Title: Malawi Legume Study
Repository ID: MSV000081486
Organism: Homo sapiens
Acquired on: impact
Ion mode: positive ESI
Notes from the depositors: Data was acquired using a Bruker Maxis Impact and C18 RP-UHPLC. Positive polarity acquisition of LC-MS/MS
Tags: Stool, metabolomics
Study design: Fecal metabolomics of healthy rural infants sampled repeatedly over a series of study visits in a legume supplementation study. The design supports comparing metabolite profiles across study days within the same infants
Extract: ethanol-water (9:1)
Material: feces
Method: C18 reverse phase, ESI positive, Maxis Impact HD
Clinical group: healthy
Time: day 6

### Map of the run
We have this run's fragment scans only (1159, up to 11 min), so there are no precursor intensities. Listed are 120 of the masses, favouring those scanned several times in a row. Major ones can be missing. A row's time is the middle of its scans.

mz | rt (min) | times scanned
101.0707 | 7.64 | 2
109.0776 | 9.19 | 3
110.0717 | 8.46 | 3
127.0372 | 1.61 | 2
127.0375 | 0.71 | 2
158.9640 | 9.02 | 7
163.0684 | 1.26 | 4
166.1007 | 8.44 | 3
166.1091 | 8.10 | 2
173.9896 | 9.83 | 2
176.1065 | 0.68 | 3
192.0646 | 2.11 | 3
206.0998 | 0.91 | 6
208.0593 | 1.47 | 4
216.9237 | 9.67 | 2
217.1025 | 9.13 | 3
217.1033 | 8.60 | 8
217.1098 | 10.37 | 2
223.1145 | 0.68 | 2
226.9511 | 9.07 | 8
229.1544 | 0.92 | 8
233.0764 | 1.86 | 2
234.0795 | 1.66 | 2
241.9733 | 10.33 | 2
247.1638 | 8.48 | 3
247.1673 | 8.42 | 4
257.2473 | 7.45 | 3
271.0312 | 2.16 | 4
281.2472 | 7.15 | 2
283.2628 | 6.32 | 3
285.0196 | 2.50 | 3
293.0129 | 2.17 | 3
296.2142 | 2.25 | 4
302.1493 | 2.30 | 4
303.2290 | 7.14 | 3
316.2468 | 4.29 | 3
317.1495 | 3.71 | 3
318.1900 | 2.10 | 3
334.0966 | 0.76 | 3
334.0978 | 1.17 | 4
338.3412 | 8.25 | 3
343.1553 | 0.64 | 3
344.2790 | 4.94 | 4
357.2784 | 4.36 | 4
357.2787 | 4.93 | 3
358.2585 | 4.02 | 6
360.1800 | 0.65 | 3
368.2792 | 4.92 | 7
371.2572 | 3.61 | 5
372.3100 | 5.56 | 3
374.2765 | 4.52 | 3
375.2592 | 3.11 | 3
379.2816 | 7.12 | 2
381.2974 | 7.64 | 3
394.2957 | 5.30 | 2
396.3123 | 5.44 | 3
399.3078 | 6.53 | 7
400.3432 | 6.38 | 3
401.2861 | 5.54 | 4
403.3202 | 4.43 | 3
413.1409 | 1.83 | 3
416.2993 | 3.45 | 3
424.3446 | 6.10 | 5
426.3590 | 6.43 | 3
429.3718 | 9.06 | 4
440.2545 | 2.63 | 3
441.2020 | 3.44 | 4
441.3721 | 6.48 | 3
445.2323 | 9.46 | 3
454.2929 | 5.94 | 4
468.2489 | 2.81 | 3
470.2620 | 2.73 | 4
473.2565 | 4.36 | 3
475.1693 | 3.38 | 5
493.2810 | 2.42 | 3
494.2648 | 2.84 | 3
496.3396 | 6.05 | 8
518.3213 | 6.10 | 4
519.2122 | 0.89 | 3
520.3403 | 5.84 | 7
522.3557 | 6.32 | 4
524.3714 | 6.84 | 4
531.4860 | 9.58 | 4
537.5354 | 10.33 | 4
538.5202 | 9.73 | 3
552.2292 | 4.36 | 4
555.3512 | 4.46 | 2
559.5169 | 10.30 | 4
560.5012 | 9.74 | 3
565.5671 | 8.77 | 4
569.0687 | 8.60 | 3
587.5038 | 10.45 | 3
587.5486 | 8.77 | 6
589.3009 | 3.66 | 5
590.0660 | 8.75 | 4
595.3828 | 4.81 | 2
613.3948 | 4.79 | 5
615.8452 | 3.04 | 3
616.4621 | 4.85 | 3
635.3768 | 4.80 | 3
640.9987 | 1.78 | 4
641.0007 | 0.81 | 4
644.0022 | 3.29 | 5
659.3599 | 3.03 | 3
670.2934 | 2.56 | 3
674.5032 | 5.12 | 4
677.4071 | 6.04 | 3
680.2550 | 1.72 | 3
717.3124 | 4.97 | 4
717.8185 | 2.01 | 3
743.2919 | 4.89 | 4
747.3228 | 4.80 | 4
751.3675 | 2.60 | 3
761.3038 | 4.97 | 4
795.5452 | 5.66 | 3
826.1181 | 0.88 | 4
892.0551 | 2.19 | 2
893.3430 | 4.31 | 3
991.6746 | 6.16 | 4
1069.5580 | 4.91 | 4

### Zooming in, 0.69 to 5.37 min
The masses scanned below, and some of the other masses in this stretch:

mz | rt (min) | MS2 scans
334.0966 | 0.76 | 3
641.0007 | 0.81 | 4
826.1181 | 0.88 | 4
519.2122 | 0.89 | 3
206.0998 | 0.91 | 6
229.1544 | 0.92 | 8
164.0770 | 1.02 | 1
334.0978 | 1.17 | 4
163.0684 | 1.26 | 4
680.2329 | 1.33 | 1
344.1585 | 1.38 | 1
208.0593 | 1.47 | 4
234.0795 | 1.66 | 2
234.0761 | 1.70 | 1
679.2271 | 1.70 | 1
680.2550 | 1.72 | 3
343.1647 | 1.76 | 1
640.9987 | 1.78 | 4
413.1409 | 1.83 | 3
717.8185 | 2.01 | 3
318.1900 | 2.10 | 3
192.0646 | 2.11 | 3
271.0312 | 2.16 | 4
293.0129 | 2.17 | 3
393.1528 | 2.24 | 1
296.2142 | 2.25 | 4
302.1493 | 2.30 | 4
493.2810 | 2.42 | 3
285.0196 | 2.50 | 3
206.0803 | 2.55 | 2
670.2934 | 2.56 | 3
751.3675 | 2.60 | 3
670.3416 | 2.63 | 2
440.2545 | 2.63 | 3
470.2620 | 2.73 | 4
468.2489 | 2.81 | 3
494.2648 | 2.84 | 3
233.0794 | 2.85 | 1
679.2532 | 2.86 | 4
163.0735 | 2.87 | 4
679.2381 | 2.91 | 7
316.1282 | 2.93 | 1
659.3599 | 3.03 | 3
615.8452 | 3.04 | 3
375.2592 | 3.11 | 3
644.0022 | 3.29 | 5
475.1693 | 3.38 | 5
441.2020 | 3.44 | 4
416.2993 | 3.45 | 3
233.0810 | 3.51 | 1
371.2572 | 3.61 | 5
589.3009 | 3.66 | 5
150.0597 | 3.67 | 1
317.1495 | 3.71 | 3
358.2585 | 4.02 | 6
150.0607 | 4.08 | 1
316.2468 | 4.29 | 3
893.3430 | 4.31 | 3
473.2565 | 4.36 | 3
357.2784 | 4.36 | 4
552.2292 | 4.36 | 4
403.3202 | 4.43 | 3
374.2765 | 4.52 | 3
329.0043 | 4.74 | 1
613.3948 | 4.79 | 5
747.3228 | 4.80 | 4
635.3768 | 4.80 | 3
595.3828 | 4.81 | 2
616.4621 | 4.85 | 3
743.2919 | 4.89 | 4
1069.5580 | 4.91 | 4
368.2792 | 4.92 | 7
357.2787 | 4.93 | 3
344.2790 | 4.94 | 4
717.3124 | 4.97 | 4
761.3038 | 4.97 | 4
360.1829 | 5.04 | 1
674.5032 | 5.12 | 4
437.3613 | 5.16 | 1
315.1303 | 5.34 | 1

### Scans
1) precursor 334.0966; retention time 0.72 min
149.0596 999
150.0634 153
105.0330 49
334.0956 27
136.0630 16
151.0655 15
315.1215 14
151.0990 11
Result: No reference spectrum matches. No formula scored well.

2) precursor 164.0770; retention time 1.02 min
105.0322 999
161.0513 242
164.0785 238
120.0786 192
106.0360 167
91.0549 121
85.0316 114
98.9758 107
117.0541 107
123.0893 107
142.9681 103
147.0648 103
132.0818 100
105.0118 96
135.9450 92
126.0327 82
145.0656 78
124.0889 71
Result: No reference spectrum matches. No formula scored well. Fragments with one fitting formula: 117.0541 C5H9O3+.

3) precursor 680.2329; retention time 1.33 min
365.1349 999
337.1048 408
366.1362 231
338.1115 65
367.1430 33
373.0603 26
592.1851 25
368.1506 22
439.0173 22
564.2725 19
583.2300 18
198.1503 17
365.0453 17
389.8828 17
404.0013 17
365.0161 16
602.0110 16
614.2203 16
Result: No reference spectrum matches. Ranked ion formulas (unconfirmed): C35H38NO13+ 0.18.

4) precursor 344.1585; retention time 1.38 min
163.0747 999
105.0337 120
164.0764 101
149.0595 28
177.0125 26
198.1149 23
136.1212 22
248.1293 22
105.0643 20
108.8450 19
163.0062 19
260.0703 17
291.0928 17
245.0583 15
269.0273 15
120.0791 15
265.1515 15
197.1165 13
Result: Tentatively Di(propylene glycol) dibenzoate, CC(COCC(C)OC(=O)c1ccccc1)OC(=O)c1ccccc1 (C20H22O5, [M+H]+). What was isolated is the M+1 isotope of that ion.

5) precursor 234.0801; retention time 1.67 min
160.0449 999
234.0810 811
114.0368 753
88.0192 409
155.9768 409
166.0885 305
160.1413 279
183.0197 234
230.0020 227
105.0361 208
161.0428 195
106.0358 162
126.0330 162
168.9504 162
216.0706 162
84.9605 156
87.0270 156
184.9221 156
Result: The ion is C9H16NO4S+. A better scan would help confirm this.

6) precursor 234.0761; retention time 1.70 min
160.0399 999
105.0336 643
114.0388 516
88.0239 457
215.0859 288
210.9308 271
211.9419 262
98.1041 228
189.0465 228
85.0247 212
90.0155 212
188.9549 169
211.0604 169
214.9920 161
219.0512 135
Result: Tentative composition C12H12NO4+.

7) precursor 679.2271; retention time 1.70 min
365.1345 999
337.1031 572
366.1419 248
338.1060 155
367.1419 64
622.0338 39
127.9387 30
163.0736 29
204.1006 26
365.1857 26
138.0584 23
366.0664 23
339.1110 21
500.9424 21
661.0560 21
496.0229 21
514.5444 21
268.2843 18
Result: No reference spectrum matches. Ranked ion formulas (unconfirmed): C36H36N2NaO10+ 0.09.

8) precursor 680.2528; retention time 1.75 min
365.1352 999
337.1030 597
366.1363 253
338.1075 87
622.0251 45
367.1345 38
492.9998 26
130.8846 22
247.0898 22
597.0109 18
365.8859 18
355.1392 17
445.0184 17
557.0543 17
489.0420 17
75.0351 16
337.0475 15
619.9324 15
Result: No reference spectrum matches. Ranked ion formulas (unconfirmed): C25H47NO18P+ 0.22.

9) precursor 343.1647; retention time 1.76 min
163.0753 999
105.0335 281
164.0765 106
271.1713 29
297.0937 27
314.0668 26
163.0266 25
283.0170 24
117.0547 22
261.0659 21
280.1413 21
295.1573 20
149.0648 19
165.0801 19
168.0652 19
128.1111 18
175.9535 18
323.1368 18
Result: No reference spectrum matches. Ranked ion formulas (unconfirmed): C19H23N2O4+ 0.47.

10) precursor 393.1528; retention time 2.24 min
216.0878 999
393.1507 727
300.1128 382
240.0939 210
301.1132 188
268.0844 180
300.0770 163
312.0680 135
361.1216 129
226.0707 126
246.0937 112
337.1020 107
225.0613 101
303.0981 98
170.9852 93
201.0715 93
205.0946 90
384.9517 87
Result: Tentative composition C16H21N6O6+. A better scan would help confirm this.
Peak formulas, by exact mass:
- 225.0613 = C8H9N4O4+
- 240.0939 = C5H14N5O6+
- 393.1507 = C16H21N6O6+ precursor
Chance of each structure for C16H20N6O6 [M+H]+:
- COC(=O)NC(C(=O)OC)C(O)Cc1c(C)nc2n(C)c3nc[nH]c3c(=O)n12 0.27
- none of these 0.73

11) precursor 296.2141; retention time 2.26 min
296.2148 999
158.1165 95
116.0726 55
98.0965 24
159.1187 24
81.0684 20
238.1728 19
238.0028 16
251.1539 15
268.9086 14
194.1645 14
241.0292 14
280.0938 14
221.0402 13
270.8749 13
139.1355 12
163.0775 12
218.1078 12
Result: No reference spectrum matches. No formula scored well. Fragments with one fitting formula: 98.0965 C6H12N+.

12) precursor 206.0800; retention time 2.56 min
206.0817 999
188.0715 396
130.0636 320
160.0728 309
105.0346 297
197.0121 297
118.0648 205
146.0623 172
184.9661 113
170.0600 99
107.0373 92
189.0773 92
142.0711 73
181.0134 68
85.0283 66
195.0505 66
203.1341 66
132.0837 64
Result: The ion is C11H12NO3+. A better scan would help confirm this.

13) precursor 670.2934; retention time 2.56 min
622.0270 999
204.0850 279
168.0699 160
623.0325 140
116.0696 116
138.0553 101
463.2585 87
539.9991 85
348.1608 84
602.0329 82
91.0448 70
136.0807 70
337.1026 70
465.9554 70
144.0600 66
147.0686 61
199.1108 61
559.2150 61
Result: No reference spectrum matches. No formula scored well. Fragments with one fitting formula: 116.0696 C5H10NO2+.

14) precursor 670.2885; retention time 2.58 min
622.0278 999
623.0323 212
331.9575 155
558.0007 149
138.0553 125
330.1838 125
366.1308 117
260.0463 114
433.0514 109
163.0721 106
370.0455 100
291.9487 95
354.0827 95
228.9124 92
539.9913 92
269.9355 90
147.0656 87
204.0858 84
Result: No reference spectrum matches. No formula scored well.

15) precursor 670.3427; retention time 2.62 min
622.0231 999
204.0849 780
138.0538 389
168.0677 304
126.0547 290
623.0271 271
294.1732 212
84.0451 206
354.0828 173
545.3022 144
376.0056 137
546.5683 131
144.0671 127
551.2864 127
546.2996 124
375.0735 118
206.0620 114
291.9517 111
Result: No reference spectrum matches. No formula scored well. Fragments with one fitting formula: 84.0451 C4H6NO+.

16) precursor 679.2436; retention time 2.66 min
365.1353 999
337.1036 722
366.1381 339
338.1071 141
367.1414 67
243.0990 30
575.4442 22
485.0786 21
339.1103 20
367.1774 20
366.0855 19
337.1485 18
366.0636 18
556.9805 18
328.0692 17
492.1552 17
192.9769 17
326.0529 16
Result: Tentative composition C35H35N8O5S+. A better scan would help confirm this.
Chance of each structure for C35H34N8O5S [M+H]+:
- [C-]#[N+]C(=Cc1cc2c(s1)-c1ccc(N(C)CCOC(=O)NCc3ccc(COc4nc(N)nc5nc[nH]c45)cc3)cc1C2(C)C)C(=O)OC 0.19
- COC(=O)C(C#N)=Cc1cc2c(s1)-c1ccc(N(C)CCOC(=O)NCc3ccc(COc4nc(N)nc5nc[nH]c45)cc3)cc1C2(C)C 0.08
- none of these 0.73

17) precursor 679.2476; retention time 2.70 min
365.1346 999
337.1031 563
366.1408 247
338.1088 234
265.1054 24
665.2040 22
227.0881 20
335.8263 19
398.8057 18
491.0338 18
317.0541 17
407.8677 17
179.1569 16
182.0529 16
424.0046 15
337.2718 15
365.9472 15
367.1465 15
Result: Tentative composition C35H35N8O5S+. A better scan would help confirm this.
Chance of each structure for C35H34N8O5S [M+H]+:
- [C-]#[N+]C(=Cc1cc2c(s1)-c1ccc(N(C)CCOC(=O)NCc3ccc(COc4nc(N)nc5nc[nH]c45)cc3)cc1C2(C)C)C(=O)OC 0.19
- COC(=O)C(C#N)=Cc1cc2c(s1)-c1ccc(N(C)CCOC(=O)NCc3ccc(COc4nc(N)nc5nc[nH]c45)cc3)cc1C2(C)C 0.08
- none of these 0.73

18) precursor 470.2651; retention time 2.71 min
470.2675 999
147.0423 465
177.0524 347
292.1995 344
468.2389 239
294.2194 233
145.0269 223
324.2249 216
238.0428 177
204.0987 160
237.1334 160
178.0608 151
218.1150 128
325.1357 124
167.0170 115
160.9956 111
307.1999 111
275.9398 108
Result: Likely formula C26H35N3O5 ([M+H]+, ion C26H36N3O5+). A better scan would help confirm this.
Peak formulas, by exact mass:
- 178.0608 = C8H8N3O2+
- 204.0987 = C7H14N3O4+
- 307.1999 = C17H27N2O3+
- 470.2675 = C26H36N3O5+ precursor

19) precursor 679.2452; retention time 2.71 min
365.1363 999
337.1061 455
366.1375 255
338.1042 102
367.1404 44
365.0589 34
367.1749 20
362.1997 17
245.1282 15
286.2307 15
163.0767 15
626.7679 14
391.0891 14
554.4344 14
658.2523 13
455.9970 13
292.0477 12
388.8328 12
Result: Tentative composition C35H35N8O5S+. A better scan would help confirm this.
Chance of each structure for C35H34N8O5S [M+H]+:
- [C-]#[N+]C(=Cc1cc2c(s1)-c1ccc(N(C)CCOC(=O)NCc3ccc(COc4nc(N)nc5nc[nH]c45)cc3)cc1C2(C)C)C(=O)OC 0.22
- COC(=O)C(C#N)=Cc1cc2c(s1)-c1ccc(N(C)CCOC(=O)NCc3ccc(COc4nc(N)nc5nc[nH]c45)cc3)cc1C2(C)C 0.09
- none of these 0.69

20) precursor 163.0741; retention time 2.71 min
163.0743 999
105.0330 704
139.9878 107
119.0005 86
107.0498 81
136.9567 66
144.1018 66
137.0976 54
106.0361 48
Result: Tentative composition C10H11O2+. A better scan would help confirm this.
Peak formulas, by exact mass:
- 105.0330 = C7H5O+ (loss of C3H6O)
- 107.0498 = C7H7O+ (loss of C3H4O)
- 163.0743 = C10H11O2+ precursor
Chance of each structure for C10H10O2 [M+H]+:
- Allyl benzoate, C=CCOC(=O)c1ccccc1 0.30
- Benzoylacetone, CC(=O)CC(=O)c1ccccc1 0.11
- none of these 0.59

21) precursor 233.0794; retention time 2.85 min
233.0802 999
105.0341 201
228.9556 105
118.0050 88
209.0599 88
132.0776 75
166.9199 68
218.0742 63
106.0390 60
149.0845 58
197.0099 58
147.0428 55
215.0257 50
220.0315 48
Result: Tentative composition C11H14NaO4+. This ion alone may not settle the call.

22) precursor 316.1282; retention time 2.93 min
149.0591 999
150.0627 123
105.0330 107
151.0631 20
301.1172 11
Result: Tentative composition C18H19O5+. What was isolated is the M+1 isotope of that ion.

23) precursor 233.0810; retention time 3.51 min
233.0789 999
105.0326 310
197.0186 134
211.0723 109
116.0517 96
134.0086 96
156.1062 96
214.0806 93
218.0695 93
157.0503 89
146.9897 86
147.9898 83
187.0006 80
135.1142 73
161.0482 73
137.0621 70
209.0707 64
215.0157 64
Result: Tentative composition C13H13O4+.

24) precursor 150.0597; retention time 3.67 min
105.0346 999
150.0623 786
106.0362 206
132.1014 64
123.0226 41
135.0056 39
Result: Tentative composition C7H10NaO2+. What was isolated is the M+1 isotope of that ion.

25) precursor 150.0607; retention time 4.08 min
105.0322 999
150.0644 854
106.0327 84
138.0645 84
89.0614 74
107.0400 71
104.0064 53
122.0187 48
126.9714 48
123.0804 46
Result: Tentative composition C7H10NaO2+. What was isolated is the M+1 isotope of that ion.

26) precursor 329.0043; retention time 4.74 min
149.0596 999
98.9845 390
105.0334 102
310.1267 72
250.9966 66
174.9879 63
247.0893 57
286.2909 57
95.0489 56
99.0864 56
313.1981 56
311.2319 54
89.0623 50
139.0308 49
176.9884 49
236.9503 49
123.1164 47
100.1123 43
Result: Tentatively sultiame, NS(=O)(=O)c1ccc(N2CCCCS2(=O)=O)cc1 (C10H14N2O4S2, [M+K]+). A better scan would help confirm this.
Peak formulas, by exact mass:
- 95.0489 = C6H7O+
- 98.9845 = C2H4KO2+
- 105.0334 = C7H5O+
- 149.0596 = C9H9O2+
- 174.9879 = C6H7O2S2+
- 176.9884 = C6H6KN2S+
Chance of each structure for C10H14N2O4S2 [M+K]+:
- sultiame, NS(=O)(=O)c1ccc(N2CCCCS2(=O)=O)cc1 0.55
- none of these 0.45

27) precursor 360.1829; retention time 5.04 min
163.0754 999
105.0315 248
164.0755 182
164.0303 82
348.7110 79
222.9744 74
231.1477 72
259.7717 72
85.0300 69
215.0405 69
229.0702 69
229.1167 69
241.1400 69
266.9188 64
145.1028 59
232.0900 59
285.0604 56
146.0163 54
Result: The ion is C20H26NO5+. A better scan would help confirm this.
Peak formulas, by exact mass:
- 163.0754 = C10H11O2+

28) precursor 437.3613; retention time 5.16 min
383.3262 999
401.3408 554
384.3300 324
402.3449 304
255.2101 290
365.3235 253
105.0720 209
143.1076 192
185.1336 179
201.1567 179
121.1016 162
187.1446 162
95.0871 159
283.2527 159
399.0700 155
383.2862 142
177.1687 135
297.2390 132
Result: Tentative composition C27H49O4+. Much of the strong signal is not assigned to this ion.

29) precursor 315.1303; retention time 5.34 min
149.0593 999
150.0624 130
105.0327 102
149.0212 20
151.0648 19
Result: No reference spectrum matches. Ranked ion formulas (unconfirmed): C12H19N4O6+ 0.12.

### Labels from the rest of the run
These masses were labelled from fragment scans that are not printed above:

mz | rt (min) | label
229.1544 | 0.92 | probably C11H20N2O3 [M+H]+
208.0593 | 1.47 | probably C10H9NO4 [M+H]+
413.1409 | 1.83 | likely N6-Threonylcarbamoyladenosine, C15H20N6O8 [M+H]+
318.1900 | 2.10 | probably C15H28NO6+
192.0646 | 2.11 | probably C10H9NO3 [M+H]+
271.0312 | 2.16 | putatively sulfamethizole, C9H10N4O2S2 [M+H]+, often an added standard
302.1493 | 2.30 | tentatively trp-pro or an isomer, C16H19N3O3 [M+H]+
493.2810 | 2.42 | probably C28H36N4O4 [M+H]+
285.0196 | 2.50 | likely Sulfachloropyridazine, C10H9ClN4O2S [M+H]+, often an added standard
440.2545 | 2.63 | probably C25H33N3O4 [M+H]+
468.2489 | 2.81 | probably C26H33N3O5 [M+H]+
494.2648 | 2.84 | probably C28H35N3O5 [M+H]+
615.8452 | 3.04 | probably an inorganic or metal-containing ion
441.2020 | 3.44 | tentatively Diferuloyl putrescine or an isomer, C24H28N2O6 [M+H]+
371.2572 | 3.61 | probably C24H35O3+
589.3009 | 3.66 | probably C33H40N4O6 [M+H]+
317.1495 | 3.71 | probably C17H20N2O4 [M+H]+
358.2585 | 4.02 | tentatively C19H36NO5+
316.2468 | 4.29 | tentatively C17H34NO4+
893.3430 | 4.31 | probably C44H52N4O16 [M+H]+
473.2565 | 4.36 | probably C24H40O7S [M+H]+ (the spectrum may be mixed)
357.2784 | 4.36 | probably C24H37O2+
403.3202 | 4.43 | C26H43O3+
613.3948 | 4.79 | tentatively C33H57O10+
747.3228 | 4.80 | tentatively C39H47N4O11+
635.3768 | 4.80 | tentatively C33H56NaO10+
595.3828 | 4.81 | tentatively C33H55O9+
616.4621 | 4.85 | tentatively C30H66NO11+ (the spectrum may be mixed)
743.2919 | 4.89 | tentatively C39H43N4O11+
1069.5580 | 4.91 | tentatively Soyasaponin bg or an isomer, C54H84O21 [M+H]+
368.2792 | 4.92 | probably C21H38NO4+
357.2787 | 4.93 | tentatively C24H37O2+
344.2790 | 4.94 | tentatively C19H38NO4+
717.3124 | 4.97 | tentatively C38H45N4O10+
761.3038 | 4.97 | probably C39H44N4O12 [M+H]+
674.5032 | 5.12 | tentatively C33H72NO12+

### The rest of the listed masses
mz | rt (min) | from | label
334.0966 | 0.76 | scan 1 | no label
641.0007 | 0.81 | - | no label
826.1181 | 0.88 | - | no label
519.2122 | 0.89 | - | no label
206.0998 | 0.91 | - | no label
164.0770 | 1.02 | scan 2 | no label
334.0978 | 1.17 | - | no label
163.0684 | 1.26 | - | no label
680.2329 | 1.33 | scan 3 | no label
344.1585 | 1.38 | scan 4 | perhaps an isotope peak of C20H23O5+
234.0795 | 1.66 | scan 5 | probably C9H16NO4S+
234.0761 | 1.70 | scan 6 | tentatively C12H12NO4+
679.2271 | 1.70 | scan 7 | no label
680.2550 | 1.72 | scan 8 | no label
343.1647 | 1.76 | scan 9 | no label
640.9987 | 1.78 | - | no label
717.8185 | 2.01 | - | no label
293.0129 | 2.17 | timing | probably [M+Na]+ of the molecule that gives 271.0312 (putatively sulfamethizole), often an added standard
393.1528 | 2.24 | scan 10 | tentatively C16H21N6O6+
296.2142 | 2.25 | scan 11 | no label
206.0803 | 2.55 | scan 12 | probably C11H12NO3+
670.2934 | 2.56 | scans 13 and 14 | no label
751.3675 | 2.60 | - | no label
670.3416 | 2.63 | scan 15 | no label
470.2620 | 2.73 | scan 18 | probably C26H35N3O5 [M+H]+
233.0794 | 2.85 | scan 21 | tentatively C11H14NaO4+
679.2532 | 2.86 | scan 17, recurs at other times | tentatively C35H35N8O5S+ (perhaps background, or a peak's tail)
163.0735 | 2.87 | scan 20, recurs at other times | tentatively C10H11O2+ (perhaps background, or a peak's tail)
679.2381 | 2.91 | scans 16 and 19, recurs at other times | tentatively C35H35N8O5S+ (perhaps background, or a peak's tail)
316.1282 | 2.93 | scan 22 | perhaps an isotope peak of C18H19O5+
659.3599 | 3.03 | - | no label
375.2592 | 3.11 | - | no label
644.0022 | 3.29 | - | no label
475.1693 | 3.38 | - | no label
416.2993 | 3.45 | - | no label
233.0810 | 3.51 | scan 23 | tentatively C13H13O4+
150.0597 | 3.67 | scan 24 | perhaps an isotope peak of C7H10NaO2+
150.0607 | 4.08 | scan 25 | perhaps an isotope peak of C7H10NaO2+
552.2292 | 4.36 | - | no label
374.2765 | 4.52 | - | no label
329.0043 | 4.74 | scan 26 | tentatively sultiame, C10H14N2O4S2 [M+K]+
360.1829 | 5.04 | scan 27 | probably C20H26NO5+
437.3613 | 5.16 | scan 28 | tentatively C27H49O4+ (the spectrum may be mixed)
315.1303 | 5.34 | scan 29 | no label

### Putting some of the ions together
- At 2.16 min, 2 masses probably come from one molecule, putatively sulfamethizole (C9H10N4O2S2), often an added standard: 271.0312 [M+H]+ and 293.0129 [M+Na]+.